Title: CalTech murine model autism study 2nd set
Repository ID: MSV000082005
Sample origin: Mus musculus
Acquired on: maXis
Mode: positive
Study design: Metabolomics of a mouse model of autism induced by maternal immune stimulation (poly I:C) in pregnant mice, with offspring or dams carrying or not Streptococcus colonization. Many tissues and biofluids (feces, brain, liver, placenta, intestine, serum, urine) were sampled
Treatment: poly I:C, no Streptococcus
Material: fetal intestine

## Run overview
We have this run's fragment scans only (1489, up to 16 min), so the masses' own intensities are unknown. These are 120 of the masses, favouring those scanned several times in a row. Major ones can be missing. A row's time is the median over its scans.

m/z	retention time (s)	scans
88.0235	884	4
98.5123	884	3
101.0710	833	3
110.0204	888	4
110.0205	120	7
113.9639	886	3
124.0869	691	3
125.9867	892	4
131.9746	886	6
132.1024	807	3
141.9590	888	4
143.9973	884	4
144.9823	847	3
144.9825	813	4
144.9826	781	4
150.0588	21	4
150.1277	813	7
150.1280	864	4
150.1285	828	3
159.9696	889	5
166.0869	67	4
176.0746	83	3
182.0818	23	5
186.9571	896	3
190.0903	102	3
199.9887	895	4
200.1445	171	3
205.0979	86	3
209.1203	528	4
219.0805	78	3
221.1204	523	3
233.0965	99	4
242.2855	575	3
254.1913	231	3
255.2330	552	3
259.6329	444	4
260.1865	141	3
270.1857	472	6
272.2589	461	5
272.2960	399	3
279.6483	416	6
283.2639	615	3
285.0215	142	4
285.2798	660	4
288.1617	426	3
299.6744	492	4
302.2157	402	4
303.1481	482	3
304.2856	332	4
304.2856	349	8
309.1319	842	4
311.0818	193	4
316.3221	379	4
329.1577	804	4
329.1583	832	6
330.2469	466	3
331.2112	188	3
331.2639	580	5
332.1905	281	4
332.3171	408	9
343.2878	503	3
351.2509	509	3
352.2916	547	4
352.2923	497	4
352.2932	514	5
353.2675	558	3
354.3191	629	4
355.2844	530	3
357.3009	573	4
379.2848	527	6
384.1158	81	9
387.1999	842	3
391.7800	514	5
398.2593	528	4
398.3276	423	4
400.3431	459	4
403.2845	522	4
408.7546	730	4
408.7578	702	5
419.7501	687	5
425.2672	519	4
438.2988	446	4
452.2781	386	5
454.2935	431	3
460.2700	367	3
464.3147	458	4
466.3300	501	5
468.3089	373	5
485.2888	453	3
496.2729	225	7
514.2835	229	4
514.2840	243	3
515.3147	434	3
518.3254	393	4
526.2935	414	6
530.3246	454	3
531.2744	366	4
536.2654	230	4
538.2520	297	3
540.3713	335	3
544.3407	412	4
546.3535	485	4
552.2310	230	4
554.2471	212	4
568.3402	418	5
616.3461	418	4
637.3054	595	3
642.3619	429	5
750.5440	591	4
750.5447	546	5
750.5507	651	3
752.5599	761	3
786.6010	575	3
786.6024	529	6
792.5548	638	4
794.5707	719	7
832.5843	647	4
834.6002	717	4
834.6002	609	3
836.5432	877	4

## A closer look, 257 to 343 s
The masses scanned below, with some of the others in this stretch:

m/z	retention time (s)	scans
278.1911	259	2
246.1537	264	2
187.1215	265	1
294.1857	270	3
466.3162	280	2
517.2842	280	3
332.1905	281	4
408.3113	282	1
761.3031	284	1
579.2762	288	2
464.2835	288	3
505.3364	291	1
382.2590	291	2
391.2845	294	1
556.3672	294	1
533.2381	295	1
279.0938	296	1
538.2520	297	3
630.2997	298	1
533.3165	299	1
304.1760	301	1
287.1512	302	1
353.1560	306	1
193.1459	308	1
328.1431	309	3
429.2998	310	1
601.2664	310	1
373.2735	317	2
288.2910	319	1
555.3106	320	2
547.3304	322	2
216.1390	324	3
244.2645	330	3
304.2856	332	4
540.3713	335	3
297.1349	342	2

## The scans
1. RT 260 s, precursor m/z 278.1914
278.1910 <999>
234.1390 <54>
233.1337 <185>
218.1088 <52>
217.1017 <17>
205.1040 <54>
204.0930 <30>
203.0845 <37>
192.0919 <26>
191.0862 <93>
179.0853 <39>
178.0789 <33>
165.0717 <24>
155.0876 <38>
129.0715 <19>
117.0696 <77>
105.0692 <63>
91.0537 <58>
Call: Composition C20H24N+; not identified further. Estimated probability 1.00. Class: Dibenzocycloheptenes.
Fragment ions: 91.0537 C7H7+; 105.0692 C8H9+; 117.0696 C9H9+; 178.0789 C14H10+•; 179.0853 C14H11+ (loss of C6H13N); 191.0862 C15H11+ (loss of C5H13N); 204.0930 C16H12+•; 218.1088 C17H14+•; 233.1337 C18H17+ (loss of C2H7N); 278.1910 C20H24N+ precursor

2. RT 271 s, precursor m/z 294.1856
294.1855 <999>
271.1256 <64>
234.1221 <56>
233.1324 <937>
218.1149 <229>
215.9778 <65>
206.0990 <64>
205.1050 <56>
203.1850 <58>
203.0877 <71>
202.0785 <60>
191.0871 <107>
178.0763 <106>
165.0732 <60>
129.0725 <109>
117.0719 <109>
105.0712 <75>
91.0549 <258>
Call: Composition C20H24NO+; not identified further. Estimated probability 0.99. Class: Dibenzocycloheptenes.
Fragment ions: 91.0549 C7H7+; 233.1324 C18H17+ (loss of C2H7NO); 294.1855 C20H24NO+ precursor

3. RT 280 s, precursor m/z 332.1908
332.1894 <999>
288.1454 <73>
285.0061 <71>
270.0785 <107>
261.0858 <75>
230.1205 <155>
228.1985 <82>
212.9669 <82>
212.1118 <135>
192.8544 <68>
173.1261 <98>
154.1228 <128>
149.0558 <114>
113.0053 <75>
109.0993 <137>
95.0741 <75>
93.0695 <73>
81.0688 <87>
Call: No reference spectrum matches. No formula scored well. By mass alone: 154.1228 C9H16NO+, 93.0695 C7H9+.

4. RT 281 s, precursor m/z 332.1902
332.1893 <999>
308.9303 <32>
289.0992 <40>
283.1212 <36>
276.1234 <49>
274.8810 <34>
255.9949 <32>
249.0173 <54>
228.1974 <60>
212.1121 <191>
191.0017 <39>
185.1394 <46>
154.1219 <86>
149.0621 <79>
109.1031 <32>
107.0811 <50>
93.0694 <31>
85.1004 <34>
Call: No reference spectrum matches. No formula scored well. By mass alone: 107.0811 C3H11N2O2+, 93.0694 C7H9+.

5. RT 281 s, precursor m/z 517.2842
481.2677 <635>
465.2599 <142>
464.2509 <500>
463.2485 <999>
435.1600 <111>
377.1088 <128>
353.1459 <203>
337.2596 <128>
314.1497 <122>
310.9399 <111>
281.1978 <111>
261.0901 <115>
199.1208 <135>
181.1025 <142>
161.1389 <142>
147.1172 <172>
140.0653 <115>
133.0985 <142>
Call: Best ion formula, uncertain: C26H45O8S+. This scan alone may not settle the call.

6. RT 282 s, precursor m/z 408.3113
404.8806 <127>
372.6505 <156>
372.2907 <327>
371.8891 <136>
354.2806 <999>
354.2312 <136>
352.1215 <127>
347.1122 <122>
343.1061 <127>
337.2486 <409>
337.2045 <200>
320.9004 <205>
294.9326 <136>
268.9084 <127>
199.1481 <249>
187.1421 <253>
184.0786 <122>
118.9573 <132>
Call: Tentatively CC(CCC(N)=O)C1CCC2C3C(O)CC4CC(O)CCC4(C)C3CC(O)C12C or a related isomer (C24H41NO4, [M+H]+). Some main peaks are unassigned, so the spectrum may be mixed.

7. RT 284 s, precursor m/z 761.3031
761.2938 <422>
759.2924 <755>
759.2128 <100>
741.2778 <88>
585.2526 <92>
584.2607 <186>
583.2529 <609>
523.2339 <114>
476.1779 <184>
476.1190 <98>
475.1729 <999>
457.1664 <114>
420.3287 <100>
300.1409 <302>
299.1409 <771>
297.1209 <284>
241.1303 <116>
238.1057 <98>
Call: Likely formula C39H44N4O12 ([M+H]+, ion C39H45N4O12+). Estimated probability 0.76.
Fragment ions: 241.1303 C10H17N4O3+; 297.1209 C12H17N4O5+; 299.1409 C17H19N2O3+; 300.1409 C9H22N3O8+; 457.1664 C28H25O6+; 475.1729 C23H27N2O9+; 476.1190 C22H22NO11+; 584.2607 C30H38N3O9+
Structure candidates for C39H44N4O12 [M+H]+, most likely first: Bilirubin glucuronide, C=CC1=C(C)C(=Cc2[nH]c(Cc3[nH]c(C=C4NC(=O)C(C)=C4C=C)c(C)c3CCC(=O)O)c(CCC(=O)OC3OC(C(=O)O)C(O)C(O)C3O)c2C)NC1=O (16%); C=CC1=C(C)C(=CC2=NC(Cc3[nH]c(C=C4NC(=O)C(C)=C4C=C)c(C)c3CCC(=O)OC3OC(C(=O)O)C(O)C(O)C3O)C(CCC(=O)O)=C2C)NC1=O (15%); mono(glucosyluronic acid)bilirubin, C=CC1=C(C)C(=Cc2[nH]c(Cc3[nH]c(C=C4NC(=O)C(C)=C4C=C)c(C)c3CCC(=O)OC3OC(C(=O)O)C(O)C(O)C3O)c(CCC(=O)O)c2C)NC1=O (11%); C=CC1=C(C)C(=Cc2[nH]c(Cc3[nH]c(C=C4NC(=O)C(C)=C4C=C)c(C)c3CCC(=O)O)c(CCC(=O)OC3C(O)OC(C(=O)O)C(O)C3O)c2C)NC1=O (6%); not listed (52%)

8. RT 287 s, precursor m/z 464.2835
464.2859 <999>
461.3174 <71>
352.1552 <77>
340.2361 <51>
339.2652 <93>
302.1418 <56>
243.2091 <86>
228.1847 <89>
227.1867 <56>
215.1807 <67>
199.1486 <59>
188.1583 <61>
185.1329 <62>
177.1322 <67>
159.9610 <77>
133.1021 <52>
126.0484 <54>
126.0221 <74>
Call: Best ion formula, uncertain: C26H42NO4S+. This scan alone may not settle the call.

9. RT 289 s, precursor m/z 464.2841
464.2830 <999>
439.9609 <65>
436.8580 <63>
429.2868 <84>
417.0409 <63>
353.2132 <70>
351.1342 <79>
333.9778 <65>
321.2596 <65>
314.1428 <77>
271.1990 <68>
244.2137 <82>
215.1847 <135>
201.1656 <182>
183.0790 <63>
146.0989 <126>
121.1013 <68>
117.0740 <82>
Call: Best ion formula, uncertain: C26H42NO4S+. This scan alone may not settle the call.

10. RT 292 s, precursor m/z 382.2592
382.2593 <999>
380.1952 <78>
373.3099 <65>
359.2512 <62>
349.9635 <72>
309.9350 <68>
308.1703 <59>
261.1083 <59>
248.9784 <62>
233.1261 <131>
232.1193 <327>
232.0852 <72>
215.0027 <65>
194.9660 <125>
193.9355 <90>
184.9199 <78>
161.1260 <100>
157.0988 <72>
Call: Best ion formula, uncertain: C21H36NO5+.

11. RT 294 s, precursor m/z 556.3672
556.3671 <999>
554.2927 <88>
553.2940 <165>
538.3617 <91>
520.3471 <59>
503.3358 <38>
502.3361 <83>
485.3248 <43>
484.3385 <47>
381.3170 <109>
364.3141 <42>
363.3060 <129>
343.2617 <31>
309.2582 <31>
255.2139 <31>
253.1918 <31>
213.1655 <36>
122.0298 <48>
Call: Best ion formula, uncertain: C30H54NO6S+.

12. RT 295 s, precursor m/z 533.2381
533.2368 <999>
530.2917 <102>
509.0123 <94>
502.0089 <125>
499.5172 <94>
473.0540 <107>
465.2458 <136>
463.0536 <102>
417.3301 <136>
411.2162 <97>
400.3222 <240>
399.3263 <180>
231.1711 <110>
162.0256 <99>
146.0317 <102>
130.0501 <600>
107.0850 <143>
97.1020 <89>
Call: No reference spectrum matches. No formula scored well. By mass alone: 130.0501 C5H8NO3+, 97.1020 C7H13+.

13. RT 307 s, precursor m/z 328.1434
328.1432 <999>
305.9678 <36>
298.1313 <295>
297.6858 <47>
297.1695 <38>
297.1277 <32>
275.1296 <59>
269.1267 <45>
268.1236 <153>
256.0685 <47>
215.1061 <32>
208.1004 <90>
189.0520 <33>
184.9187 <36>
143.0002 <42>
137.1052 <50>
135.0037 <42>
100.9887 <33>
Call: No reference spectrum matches. No formula scored well. Losses from the precursor: C2H4O2 to 268.1236.

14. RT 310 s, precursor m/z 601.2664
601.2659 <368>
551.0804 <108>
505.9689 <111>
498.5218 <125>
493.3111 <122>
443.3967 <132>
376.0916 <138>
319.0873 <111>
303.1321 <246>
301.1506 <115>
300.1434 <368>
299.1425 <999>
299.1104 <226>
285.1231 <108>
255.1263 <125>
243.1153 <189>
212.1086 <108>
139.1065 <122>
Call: Best ion formula, uncertain: C33H37N4O7+. Estimated probability 0.56. Class: Tetrapyrroles and derivatives.
Fragment ions: 255.1263 C16H17NO2+•; 285.1231 C16H17N2O3+; 301.1506 C12H21N4O5+; 303.1321 C13H21NO7+•; 601.2659 C33H37N4O7+ precursor

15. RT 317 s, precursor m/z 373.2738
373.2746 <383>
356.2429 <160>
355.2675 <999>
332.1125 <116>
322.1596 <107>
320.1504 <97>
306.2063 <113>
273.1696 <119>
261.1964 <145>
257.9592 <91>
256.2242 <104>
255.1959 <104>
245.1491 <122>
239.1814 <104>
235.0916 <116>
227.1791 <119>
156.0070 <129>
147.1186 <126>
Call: Best ion formula, uncertain: C24H37O3+.

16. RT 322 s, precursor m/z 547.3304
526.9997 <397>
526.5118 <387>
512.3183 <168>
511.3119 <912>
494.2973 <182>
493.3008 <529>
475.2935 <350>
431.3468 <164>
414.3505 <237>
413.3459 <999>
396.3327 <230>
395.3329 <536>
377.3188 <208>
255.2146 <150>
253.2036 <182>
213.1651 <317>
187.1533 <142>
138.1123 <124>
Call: Composition C28H51O8S+; not identified further.

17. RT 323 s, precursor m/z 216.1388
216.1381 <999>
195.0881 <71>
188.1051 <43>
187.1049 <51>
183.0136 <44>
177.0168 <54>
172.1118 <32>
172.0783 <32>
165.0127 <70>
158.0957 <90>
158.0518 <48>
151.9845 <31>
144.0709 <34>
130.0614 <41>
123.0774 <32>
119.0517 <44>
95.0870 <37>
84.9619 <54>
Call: Best ion formula, uncertain: C14H18NO+. This scan alone may not settle the call.

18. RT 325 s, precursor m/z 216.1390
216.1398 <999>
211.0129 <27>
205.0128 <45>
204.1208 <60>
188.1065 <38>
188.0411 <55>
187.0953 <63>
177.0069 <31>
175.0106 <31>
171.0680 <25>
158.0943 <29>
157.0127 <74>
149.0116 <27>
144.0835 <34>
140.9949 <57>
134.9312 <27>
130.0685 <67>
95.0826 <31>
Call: Best ion formula, uncertain: C14H18NO+. This scan alone may not settle the call.

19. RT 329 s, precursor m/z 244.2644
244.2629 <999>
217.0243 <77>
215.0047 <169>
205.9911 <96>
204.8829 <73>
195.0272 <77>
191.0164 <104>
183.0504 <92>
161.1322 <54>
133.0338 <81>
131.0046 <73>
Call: Best ion formula, uncertain: C15H34NO+. This scan alone may not settle the call.

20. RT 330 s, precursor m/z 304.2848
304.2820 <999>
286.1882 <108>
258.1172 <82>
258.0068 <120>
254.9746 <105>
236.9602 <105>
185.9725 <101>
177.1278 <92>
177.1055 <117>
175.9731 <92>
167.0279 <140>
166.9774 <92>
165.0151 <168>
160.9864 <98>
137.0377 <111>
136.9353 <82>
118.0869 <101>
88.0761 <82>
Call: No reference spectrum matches. No formula scored well. By mass alone: 118.0869 C5H12NO2+, 88.0761 C4H10NO+.

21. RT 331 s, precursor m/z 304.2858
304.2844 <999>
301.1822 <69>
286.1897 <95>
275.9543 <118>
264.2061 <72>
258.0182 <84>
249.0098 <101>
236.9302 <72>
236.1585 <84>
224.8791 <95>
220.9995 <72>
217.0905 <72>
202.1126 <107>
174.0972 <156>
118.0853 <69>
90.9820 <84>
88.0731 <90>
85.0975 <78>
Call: Best ion formula, uncertain: C17H38NO3+. This scan alone may not settle the call.

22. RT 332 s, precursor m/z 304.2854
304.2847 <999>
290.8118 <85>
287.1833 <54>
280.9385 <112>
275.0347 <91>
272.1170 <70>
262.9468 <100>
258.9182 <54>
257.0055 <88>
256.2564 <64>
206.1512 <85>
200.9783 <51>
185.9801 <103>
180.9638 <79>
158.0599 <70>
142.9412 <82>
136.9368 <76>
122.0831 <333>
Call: Best ion formula, uncertain: C17H38NO3+. This scan alone may not settle the call.

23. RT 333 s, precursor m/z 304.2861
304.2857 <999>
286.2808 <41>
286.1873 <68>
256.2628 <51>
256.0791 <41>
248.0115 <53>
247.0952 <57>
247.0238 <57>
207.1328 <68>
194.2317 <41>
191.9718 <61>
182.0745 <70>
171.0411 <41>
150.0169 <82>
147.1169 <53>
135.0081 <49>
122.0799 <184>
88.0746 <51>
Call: Best ion formula, uncertain: C17H38NO3+. This scan alone may not settle the call.

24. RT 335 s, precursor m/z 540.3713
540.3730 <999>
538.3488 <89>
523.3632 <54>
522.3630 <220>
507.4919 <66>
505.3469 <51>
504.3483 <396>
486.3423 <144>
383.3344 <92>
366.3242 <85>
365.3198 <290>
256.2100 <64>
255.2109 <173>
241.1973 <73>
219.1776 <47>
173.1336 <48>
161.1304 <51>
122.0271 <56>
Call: Best ion formula, uncertain: C30H54NO5S+. This scan alone may not settle the call. Estimated probability 0.76.
Fragment ions: 122.0271 C3H8NO2S+; 173.1336 C13H17+; 219.1776 C12H27OS+; 255.2109 C19H27+; 256.2100 C15H30NS+; 365.3198 C27H41+; 383.3344 C24H47OS+; 486.3423 C30H48NO2S+ (loss of 3 H2O); 522.3630 C30H52NO4S+ (loss of H2O); 540.3730 C30H54NO5S+ precursor

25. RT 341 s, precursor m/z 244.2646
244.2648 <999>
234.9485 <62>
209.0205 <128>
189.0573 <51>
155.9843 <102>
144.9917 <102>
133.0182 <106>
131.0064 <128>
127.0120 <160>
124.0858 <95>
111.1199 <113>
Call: Best ion formula, uncertain: C15H34NO+. This scan alone may not settle the call.

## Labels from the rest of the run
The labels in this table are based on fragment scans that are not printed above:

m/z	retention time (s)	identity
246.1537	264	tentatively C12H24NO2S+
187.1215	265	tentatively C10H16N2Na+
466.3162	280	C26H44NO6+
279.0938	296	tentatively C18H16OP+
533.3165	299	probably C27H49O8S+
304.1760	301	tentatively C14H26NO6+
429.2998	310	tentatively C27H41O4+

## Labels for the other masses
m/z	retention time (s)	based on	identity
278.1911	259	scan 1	C20H24N+
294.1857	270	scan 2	C20H24NO+
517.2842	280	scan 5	tentatively C26H45O8S+
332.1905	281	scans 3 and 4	no label
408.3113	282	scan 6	tentatively CC(CCC(N)=O)C1CCC2C3C(O)CC4CC(O)CCC4(C)C3CC(O)C12C or an isomer, C24H41NO4 [M+H]+ (the spectrum may be mixed)
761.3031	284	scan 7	probably C39H44N4O12 [M+H]+
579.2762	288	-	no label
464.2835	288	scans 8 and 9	tentatively C26H42NO4S+
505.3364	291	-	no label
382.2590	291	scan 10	tentatively C21H36NO5+
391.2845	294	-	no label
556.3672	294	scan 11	tentatively C30H54NO6S+
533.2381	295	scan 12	no label
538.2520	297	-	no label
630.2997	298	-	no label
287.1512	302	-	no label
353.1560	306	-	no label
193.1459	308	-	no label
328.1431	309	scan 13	no label
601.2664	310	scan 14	tentatively C33H37N4O7+
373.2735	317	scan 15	tentatively C24H37O3+
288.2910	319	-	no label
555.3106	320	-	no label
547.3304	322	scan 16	probably C28H51O8S+
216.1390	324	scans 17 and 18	tentatively C14H18NO+
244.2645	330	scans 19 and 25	tentatively C15H34NO+
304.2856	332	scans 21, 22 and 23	tentatively C17H38NO3+
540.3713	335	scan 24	tentatively C30H54NO5S+
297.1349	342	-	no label